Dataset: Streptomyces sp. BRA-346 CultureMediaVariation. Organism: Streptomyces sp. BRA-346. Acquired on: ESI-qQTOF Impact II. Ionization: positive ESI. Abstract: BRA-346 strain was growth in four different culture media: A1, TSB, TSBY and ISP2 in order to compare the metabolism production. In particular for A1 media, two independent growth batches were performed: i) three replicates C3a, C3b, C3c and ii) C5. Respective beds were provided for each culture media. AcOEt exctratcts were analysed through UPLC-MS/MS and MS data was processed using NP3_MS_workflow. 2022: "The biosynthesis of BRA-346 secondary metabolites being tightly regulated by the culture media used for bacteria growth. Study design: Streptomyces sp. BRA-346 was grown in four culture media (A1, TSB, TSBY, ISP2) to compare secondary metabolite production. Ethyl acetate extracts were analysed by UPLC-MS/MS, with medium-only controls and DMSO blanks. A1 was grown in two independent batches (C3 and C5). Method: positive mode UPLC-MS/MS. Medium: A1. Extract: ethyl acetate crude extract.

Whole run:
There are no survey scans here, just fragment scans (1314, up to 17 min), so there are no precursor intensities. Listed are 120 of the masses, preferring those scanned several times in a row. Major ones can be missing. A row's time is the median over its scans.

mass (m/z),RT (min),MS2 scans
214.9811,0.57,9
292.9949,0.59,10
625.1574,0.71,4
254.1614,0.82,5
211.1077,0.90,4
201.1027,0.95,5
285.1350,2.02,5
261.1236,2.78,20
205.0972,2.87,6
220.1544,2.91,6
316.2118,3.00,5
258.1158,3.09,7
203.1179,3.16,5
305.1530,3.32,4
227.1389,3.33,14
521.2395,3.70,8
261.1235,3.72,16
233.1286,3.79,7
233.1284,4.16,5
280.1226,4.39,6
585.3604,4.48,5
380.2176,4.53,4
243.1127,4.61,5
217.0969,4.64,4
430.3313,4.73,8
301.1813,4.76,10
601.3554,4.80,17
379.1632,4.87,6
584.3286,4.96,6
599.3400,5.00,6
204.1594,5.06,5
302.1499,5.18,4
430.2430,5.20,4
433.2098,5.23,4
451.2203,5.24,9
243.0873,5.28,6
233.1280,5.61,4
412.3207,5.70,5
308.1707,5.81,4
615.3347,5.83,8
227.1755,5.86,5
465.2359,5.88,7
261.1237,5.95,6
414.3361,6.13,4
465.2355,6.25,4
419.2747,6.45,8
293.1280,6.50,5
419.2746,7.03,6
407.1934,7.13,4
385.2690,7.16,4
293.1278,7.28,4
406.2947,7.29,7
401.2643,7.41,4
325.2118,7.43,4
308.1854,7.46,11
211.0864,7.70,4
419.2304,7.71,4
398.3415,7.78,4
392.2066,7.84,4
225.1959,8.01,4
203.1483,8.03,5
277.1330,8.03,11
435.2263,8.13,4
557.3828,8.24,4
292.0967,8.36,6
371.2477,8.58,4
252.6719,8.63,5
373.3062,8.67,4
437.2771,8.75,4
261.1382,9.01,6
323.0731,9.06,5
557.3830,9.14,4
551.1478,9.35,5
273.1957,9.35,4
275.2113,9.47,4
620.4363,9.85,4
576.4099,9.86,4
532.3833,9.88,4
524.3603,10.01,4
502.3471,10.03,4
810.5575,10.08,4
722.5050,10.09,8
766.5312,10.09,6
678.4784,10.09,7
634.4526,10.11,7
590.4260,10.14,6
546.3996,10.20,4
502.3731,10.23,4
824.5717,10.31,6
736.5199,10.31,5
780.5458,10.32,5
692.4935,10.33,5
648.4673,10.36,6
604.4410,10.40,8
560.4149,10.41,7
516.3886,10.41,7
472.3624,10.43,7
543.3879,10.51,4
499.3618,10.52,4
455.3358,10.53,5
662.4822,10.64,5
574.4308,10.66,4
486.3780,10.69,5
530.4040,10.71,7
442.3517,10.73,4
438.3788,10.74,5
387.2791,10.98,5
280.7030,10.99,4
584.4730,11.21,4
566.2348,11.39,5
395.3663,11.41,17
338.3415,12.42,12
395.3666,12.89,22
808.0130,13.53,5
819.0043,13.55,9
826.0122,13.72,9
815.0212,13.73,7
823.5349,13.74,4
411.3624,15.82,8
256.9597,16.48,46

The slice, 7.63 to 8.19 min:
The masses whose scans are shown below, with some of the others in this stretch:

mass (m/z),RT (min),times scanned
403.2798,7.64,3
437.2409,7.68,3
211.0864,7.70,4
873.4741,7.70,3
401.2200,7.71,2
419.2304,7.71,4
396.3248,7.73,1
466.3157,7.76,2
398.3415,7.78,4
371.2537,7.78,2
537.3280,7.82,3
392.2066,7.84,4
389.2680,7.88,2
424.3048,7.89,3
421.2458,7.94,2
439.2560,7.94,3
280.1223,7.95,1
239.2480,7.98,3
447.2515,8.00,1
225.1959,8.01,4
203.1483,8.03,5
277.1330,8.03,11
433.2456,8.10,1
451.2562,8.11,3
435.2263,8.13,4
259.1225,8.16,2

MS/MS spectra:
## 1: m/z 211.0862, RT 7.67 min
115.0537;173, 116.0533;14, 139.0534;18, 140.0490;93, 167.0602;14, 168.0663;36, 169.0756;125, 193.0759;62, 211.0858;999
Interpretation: [M+H]+ of C13H10N2O; a weak lead is 1-acetyl beta carboline, CC(=O)c1nccc2c1[nH]c1ccccc12 or something close to it.
Candidates for C13H10N2O [M+H]+, with the chance of each:
  1-acetyl beta carboline, CC(=O)c1nccc2c1[nH]c1ccccc12: 0.48
  1-(1H-perimidin-2-yl)ethanone, CC(=O)C1=Nc2cccc3cccc(c23)N1: 0.06
  1-(9H-pyrido[3,4-b]indol-4-yl)ethanone, CC(=O)c1cncc2[nH]c3ccccc3c12: 0.03
  other: 0.43

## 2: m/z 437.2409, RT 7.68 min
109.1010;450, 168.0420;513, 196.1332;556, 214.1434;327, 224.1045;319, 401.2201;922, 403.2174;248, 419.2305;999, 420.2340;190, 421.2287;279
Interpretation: Precursor loses H2O to 419.2305, 2 H2O to 401.2201. Low-mass fragments fit 109.1010 C8H13+.

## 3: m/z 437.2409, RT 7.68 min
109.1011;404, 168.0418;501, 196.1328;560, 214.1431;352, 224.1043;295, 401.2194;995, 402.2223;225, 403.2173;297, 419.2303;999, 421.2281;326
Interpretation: Precursor loses H2O to 419.2303, 2 H2O to 401.2194. Low-mass fragments fit 109.1011 C8H13+.

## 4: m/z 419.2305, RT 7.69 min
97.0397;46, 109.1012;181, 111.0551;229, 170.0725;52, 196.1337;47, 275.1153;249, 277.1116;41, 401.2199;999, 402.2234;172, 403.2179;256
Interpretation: Candidate ion formulas, none certain: C24H32N2NaO3+ 0.08. Precursor loses H2O to 401.2199. Low-mass fragments fit 111.0551 C5H7N2O+, 109.1012 C8H13+.

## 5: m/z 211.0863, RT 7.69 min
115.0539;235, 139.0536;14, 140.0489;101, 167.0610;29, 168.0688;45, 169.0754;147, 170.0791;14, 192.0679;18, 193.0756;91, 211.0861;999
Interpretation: [M+H]+ of C13H10N2O; a weak lead is 1-acetyl beta carboline, CC(=O)c1nccc2c1[nH]c1ccccc12 or something close to it.
Candidates for C13H10N2O [M+H]+, with the chance of each:
  1-acetyl beta carboline, CC(=O)c1nccc2c1[nH]c1ccccc12: 0.48
  1-(1H-perimidin-2-yl)ethanone, CC(=O)C1=Nc2cccc3cccc(c23)N1: 0.06
  1-(9H-pyrido[3,4-b]indol-4-yl)ethanone, CC(=O)c1cncc2[nH]c3ccccc3c12: 0.03
  other: 0.43

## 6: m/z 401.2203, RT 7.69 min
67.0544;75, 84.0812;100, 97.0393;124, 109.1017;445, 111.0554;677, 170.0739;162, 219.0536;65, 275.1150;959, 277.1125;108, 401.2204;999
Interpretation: Low-mass fragments fit 111.0554 C5H7N2O+, 109.1017 C8H13+, 97.0393 C4H5N2O+, 84.0812 C5H10N+, 67.0544 C5H7+.

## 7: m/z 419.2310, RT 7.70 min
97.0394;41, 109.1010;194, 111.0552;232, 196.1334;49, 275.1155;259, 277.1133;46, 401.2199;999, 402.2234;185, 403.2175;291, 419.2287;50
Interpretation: Precursor loses H2O to 401.2199. Low-mass fragments fit 111.0552 C5H7N2O+, 109.1010 C8H13+.

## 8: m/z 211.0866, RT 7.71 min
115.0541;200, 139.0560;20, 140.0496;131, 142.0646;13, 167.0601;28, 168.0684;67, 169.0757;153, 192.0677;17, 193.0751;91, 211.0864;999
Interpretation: [M+H]+ of C13H10N2O; a weak lead is 1-acetyl beta carboline, CC(=O)c1nccc2c1[nH]c1ccccc12 or something close to it.
Candidates for C13H10N2O [M+H]+, with the chance of each:
  1-acetyl beta carboline, CC(=O)c1nccc2c1[nH]c1ccccc12: 0.48
  1-(1H-perimidin-2-yl)ethanone, CC(=O)C1=Nc2cccc3cccc(c23)N1: 0.06
  1-(9H-pyrido[3,4-b]indol-4-yl)ethanone, CC(=O)c1cncc2[nH]c3ccccc3c12: 0.03
  other: 0.43

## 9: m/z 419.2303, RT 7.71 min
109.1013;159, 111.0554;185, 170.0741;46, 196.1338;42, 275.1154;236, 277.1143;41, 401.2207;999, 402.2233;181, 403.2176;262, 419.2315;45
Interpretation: Precursor loses H2O to 401.2207. Low-mass fragments fit 111.0554 C5H7N2O+, 109.1013 C8H13+.

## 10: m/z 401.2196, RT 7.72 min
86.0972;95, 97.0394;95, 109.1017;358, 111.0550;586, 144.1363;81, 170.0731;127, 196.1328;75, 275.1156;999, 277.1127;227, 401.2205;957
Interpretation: Low-mass fragments fit 111.0550 C5H7N2O+, 109.1017 C8H13+, 97.0394 C4H5N2O+, 86.0972 C5H12N+.

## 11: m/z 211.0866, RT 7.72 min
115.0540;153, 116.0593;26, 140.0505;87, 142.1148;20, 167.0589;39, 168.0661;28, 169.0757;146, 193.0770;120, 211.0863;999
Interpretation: [M+H]+ of C13H10N2O; a weak lead is 1-acetyl beta carboline, CC(=O)c1nccc2c1[nH]c1ccccc12 or something close to it.
Candidates for C13H10N2O [M+H]+, with the chance of each:
  1-acetyl beta carboline, CC(=O)c1nccc2c1[nH]c1ccccc12: 0.47
  1-(1H-perimidin-2-yl)ethanone, CC(=O)C1=Nc2cccc3cccc(c23)N1: 0.06
  1-(9H-pyrido[3,4-b]indol-4-yl)ethanone, CC(=O)c1cncc2[nH]c3ccccc3c12: 0.03
  other: 0.44

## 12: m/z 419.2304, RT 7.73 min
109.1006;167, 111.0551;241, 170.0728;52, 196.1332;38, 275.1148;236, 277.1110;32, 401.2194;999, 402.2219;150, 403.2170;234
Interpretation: Candidate ion formulas, none certain: C24H32N2NaO3+ 0.19. Precursor loses H2O to 401.2194. Low-mass fragments fit 111.0551 C5H7N2O+, 109.1006 C8H13+.

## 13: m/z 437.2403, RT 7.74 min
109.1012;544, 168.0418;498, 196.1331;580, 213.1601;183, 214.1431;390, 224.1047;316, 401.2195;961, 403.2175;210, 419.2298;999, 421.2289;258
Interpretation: Ion formula probably C21H33N4O6+. This spectrum alone may not be enough to confirm it.

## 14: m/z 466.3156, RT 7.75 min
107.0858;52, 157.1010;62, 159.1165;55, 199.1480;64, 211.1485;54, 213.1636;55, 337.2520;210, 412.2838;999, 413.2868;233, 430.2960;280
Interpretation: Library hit: glycocholic acid; C26H43NO6; [M+H]+; OC1CC2CC(O)CCC2(C)C2CC(O)C3(C)C(C(C)CCC(=O)NCC(=O)O)CCC3C12. Class: Lipids and lipid-like molecules / Steroids and steroid derivatives.

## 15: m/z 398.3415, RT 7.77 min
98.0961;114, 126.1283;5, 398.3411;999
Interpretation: Tentatively Solanidine, CC1CCC2C(C)C3C(CC4C5CC=C6CC(O)CCC6(C)C5CCC43C)N2C1 (C27H43NO, [M+H]+). Likely class: Steroids and steroid derivatives.
Candidates for C27H43NO [M+H]+, with the chance of each:
  Solanidine, CC1CCC2C(C)C3C(CC4C5CC=C6CC(O)CCC6(C)C5CCC43C)N2C1: 0.56
  CC1=C2CC3C(CC=C4CC(O)CCC43C)C2CCC1C(C)C1CCC(C)CN1: 0.05
  other: 0.39

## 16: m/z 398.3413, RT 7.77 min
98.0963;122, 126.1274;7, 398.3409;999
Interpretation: Tentatively Solanidine, CC1CCC2C(C)C3C(CC4C5CC=C6CC(O)CCC6(C)C5CCC43C)N2C1 (C27H43NO, [M+H]+). Likely class: Steroids and steroid derivatives.
Candidates for C27H43NO [M+H]+, with the chance of each:
  Solanidine, CC1CCC2C(C)C3C(CC4C5CC=C6CC(O)CCC6(C)C5CCC43C)N2C1: 0.56
  CC1=C2CC3C(CC=C4CC(O)CCC43C)C2CCC1C(C)C1CCC(C)CN1: 0.05
  other: 0.39

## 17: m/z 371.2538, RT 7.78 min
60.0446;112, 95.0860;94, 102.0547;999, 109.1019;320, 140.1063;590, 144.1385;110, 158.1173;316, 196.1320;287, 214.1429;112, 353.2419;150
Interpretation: Ion C19H35N2O5+, likely [M+H]+ of C19H34N2O5; structure open. Likely class: Carboxylic acids and derivatives.

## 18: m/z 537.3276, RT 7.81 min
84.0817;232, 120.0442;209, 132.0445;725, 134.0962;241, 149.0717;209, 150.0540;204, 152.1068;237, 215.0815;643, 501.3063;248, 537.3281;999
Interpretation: Ion C27H45N4O7+, likely [M+H]+ of C27H44N4O7; structure open.

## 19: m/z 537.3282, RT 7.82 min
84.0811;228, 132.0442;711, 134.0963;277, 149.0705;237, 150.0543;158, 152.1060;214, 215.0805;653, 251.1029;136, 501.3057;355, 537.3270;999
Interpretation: Ion C27H45N4O7+, likely [M+H]+ of C27H44N4O7; structure open.

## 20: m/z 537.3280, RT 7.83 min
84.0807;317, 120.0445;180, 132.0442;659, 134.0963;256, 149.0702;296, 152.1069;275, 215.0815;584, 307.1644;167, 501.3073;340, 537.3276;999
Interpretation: Ion C27H45N4O7+, likely [M+H]+ of C27H44N4O7; structure open.

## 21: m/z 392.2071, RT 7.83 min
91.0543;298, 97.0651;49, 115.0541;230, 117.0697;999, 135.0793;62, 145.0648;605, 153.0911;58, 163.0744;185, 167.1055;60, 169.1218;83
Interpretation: Ion formula probably C21H30NO6+.

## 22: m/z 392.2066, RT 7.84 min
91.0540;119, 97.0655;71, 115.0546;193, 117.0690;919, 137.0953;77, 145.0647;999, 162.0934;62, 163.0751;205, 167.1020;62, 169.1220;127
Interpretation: Ion formula probably C21H30NO6+.

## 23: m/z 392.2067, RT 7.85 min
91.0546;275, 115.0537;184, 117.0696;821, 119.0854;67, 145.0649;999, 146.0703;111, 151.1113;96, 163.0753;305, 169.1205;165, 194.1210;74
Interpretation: Ion formula probably C21H30NO6+.

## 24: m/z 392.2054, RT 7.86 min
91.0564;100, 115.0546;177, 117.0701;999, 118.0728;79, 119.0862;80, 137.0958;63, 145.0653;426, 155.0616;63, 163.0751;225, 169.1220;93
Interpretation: Ion formula probably C21H30NO6+.

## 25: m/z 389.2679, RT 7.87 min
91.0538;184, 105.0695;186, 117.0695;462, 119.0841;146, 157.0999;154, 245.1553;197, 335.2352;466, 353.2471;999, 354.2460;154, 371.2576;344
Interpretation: The ion is C24H37O4+. Likely class: Steroids and steroid derivatives.

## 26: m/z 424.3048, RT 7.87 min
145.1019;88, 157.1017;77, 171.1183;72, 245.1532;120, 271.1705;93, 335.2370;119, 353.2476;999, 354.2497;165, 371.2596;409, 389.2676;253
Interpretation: Likely CC(CCC(=O)O)C1CCC2C3C(=O)C(O)C4CC(O)CCC4(C)C3CCC12C or a close isomer (C24H38O5, [M+NH4]+). Likely class: Steroids and steroid derivatives.
Candidates for C24H38O5 [M+NH4]+, with the chance of each:
  CC(CCC(=O)O)C1CCC2C3C(=O)C(O)C4CC(O)CCC4(C)C3CCC12C: 0.14
  other: 0.86

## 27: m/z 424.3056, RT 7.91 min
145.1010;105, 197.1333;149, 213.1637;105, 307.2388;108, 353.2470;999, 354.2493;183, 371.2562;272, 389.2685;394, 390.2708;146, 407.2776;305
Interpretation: Likely 3-alpha-7-beta-12-keto, CC(CCC(=O)O)C1CCC2C3C(O)CC4CC(O)CCC4(C)C3CC(=O)C12C or a close isomer (C24H38O5, [M+NH4]+). Likely class: Steroids and steroid derivatives.
Candidates for C24H38O5 [M+NH4]+, with the chance of each:
  3-alpha-7-beta-12-keto, CC(CCC(=O)O)C1CCC2C3C(O)CC4CC(O)CCC4(C)C3CC(=O)C12C: 0.47
  3alpha,12beta-Dihydroxy-11-oxo-5beta-cholan-24-oic Acid, CC(CCC(=O)O)C1CCC2C3CCC4CC(O)CCC4(C)C3C(=O)C(O)C12C: 0.03
  other: 0.50

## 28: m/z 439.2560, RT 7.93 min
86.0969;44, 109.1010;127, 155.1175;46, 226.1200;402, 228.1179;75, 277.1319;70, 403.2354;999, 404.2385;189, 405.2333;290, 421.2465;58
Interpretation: Precursor loses 2 H2O to 403.2354. Low-mass fragments fit 109.1010 C8H13+.

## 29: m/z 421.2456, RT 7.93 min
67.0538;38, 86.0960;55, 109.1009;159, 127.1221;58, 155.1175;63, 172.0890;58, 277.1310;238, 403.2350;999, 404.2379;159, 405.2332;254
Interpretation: Candidate ion formulas, none certain: C21H33N4O5+ 0.10. Precursor loses H2O to 403.2350. Low-mass fragments fit 127.1221 C7H15N2+, 109.1009 C8H13+, 86.0960 C5H12N+.

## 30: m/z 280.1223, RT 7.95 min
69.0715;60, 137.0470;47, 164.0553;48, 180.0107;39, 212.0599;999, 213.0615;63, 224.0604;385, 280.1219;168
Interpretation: Ion formula probably C12H18N5OS+.

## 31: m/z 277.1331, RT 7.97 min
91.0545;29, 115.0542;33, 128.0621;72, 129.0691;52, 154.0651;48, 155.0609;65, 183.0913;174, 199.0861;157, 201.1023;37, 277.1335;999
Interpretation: The ion is C18H17N2O+.

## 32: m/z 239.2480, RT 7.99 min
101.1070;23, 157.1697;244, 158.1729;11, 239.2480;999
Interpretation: Ion C15H31N2+, likely [M+H]+ of C15H30N2; structure open. Likely class: Organonitrogen compounds.
Candidates for C15H30N2 [M+H]+, with the chance of each:
  CCCCN(C=NC1CCCCC1)CCCC (in silico): 0.18
  other: 0.82

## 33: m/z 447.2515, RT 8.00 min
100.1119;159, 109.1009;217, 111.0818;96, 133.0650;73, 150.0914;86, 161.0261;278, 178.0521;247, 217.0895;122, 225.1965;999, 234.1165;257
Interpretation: Low-mass fragments fit 109.1009 C8H13+, 100.1119 C6H14N+.

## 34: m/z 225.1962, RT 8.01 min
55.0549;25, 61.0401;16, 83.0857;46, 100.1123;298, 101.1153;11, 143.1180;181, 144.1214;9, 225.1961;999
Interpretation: The ion is C13H25N2O+. Likely class: Organic carbonic acids and derivatives.

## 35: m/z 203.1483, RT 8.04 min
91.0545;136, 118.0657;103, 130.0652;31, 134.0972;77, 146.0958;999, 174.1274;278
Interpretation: Unassigned.

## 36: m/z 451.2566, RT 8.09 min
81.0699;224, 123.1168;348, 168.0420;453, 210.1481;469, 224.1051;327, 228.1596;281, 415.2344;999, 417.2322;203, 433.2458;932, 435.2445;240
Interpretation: Precursor loses H2O to 433.2458, 2 H2O to 415.2344. Low-mass fragments fit 123.1168 C9H15+, 81.0699 C6H9+.

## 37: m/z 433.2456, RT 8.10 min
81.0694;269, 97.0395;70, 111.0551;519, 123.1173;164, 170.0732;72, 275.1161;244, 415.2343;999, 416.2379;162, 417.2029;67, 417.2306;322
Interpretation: Precursor loses H2O to 415.2343. Low-mass fragments fit 123.1173 C9H15+, 111.0551 C5H7N2O+, 97.0395 C4H5N2O+, 81.0694 C6H9+.

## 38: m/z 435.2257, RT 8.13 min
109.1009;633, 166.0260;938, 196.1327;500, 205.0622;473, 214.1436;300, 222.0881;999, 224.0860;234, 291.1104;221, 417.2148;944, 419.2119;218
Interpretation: Precursor loses H2O to 417.2148. Low-mass fragments fit 109.1009 C8H13+.

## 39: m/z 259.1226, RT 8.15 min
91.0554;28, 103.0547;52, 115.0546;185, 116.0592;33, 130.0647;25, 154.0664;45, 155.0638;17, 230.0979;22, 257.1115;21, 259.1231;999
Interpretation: Ion C18H15N2+, likely [M+H]+ of C18H14N2; structure open.

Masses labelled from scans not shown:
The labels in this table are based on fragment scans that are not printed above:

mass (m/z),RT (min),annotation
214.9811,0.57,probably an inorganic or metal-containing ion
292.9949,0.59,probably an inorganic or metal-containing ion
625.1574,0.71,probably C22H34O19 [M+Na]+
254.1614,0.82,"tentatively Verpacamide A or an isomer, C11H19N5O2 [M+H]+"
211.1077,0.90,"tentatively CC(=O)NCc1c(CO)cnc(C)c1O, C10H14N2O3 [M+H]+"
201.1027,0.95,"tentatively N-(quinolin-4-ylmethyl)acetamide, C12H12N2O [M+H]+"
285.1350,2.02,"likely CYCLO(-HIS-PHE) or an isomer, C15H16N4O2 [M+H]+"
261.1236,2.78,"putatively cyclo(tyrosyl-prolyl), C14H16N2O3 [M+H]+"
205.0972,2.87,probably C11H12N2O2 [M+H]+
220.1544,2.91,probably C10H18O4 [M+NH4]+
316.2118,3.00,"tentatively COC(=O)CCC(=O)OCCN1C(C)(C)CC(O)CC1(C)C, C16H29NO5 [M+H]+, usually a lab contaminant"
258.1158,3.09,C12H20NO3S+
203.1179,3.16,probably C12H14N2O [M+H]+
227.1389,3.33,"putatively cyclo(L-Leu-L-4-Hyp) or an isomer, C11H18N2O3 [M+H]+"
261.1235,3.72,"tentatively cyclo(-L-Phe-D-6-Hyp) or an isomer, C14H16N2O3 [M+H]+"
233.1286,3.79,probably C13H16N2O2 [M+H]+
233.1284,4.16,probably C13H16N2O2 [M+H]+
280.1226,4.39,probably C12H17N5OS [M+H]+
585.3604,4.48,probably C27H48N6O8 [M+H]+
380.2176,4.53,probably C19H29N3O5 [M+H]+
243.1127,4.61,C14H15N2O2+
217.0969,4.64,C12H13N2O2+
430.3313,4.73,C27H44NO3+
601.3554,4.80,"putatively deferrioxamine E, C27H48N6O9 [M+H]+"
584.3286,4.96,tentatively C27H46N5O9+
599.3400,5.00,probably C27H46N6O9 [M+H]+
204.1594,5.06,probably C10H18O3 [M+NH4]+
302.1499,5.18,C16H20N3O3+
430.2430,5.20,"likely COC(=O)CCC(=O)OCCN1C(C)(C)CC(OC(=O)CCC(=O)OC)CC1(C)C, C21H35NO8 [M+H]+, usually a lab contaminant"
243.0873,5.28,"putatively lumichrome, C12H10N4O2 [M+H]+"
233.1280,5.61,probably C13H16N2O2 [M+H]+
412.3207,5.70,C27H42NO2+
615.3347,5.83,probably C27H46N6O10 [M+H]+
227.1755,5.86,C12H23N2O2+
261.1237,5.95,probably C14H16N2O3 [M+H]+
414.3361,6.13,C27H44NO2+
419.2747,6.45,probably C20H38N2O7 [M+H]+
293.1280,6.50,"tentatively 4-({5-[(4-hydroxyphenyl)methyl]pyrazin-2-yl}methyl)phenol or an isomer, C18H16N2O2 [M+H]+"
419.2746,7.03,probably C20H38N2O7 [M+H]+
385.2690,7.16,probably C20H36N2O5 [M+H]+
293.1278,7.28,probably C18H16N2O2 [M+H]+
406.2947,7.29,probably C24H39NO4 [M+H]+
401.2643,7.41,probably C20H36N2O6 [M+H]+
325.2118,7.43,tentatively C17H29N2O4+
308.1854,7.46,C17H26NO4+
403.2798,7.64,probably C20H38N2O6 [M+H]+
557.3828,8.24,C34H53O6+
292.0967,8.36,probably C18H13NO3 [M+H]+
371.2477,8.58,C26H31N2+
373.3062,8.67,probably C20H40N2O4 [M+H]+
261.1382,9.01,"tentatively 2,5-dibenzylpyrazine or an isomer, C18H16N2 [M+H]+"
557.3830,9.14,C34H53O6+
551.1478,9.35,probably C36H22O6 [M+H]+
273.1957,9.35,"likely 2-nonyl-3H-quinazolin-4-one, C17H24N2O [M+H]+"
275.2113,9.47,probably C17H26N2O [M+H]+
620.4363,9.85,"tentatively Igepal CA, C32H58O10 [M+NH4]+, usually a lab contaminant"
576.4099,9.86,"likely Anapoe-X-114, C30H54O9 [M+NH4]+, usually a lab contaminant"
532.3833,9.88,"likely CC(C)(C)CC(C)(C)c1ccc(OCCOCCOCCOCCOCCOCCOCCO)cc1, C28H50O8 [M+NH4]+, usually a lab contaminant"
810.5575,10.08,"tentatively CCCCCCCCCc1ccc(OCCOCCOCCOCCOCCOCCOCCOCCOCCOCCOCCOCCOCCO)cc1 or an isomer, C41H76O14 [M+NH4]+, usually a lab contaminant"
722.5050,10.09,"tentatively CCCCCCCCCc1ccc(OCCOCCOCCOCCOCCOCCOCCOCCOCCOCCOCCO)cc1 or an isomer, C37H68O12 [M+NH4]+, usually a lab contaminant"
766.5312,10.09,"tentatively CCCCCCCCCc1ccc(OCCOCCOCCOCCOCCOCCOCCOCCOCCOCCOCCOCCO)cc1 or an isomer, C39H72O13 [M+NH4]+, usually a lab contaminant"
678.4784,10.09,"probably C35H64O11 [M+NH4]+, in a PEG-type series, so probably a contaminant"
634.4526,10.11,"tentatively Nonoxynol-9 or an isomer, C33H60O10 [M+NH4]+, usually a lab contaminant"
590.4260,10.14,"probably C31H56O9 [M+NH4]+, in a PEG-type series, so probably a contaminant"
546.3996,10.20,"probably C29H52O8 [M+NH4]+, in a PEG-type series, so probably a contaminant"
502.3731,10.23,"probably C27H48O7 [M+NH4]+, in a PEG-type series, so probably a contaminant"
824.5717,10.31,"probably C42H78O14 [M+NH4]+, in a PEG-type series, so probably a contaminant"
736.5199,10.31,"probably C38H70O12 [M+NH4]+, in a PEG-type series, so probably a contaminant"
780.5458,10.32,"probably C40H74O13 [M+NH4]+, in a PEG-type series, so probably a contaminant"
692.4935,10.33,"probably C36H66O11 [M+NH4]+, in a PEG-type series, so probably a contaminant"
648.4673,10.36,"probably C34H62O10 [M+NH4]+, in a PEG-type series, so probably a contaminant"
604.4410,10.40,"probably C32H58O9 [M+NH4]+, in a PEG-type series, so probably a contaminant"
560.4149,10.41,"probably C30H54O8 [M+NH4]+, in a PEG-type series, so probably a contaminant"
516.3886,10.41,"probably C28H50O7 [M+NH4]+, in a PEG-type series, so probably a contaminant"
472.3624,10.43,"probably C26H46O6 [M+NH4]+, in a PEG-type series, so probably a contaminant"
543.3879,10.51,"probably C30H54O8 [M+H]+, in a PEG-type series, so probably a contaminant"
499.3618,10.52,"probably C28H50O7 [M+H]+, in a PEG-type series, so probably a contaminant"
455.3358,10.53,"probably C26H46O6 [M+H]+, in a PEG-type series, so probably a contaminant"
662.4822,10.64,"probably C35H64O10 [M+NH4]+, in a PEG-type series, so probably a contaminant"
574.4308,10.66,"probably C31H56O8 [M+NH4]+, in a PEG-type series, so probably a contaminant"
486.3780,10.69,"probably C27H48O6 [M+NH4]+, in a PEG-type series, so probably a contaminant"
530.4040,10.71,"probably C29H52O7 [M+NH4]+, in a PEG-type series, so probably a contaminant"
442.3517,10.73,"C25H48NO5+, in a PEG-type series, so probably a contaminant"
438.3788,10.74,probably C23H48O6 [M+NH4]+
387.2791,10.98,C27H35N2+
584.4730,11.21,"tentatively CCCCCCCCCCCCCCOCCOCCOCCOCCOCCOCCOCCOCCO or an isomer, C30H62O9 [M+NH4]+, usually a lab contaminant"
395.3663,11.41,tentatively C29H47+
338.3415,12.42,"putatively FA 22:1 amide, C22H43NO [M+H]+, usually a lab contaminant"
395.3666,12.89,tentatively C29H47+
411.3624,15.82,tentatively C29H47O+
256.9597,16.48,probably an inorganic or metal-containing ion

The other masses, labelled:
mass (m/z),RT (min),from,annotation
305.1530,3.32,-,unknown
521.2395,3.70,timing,probably [2M+H]+ of the molecule that gives 261.1235 (tentatively cyclo(-L-Phe-D-6-Hyp) or an isomer)
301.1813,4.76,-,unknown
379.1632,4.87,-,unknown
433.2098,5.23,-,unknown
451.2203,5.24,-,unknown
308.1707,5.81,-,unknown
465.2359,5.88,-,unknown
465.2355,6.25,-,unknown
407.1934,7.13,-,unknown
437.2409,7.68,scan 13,tentatively C21H33N4O6+
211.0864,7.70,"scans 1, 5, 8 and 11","tentatively 1-acetyl beta carboline or an isomer, C13H10N2O [M+H]+"
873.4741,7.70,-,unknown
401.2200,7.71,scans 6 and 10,unknown
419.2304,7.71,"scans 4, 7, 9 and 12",unknown
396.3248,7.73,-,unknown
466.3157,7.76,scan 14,"putatively glycocholic acid, C26H43NO6 [M+H]+"
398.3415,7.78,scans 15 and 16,"tentatively Solanidine, C27H43NO [M+H]+"
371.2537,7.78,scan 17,probably C19H34N2O5 [M+H]+
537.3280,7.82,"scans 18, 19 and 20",probably C27H44N4O7 [M+H]+
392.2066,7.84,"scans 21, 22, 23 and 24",tentatively C21H30NO6+
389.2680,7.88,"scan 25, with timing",probably [M+H-H2O]+ of the molecule that gives 424.3048 (C24H38O5)
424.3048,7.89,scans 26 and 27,"likely CC(CCC(=O)O)C1CCC2C3C(=O)C(O)C4CC(O)CCC4(C)C3CCC12C or an isomer, C24H38O5 [M+NH4]+"
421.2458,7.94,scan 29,unknown
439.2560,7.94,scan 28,unknown
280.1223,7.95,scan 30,tentatively C12H18N5OS+
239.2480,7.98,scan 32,probably C15H30N2 [M+H]+
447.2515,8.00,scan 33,unknown
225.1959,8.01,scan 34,C13H25N2O+
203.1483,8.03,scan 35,unknown
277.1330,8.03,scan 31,C18H17N2O+
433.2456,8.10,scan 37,unknown
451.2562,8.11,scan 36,unknown
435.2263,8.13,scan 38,unknown
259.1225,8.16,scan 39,probably C18H14N2 [M+H]+
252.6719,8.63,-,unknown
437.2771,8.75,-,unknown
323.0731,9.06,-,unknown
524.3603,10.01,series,"probably a PEG-type polymer or detergent, one of a series 44.026 Da apart in neutral mass"
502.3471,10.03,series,"probably a PEG-type polymer or detergent, one of a series 44.026 Da apart in neutral mass"
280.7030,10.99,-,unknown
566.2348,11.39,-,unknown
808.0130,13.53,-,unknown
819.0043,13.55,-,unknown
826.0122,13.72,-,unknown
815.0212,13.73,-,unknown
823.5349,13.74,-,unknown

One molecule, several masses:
- At 3.72 min, 2 masses probably come from one molecule, tentatively cyclo(-L-Phe-D-6-Hyp) or an isomer (C14H16N2O3): 261.1235 [M+H]+ and 521.2395 [2M+H]+.
- At 7.89 min, 2 masses probably come from one molecule, likely CC(CCC(=O)O)C1CCC2C3C(=O)C(O)C4CC(O)CCC4(C)C3CCC12C or an isomer (C24H38O5): 424.3048 [M+NH4]+ and 389.2680 [M+H-H2O]+.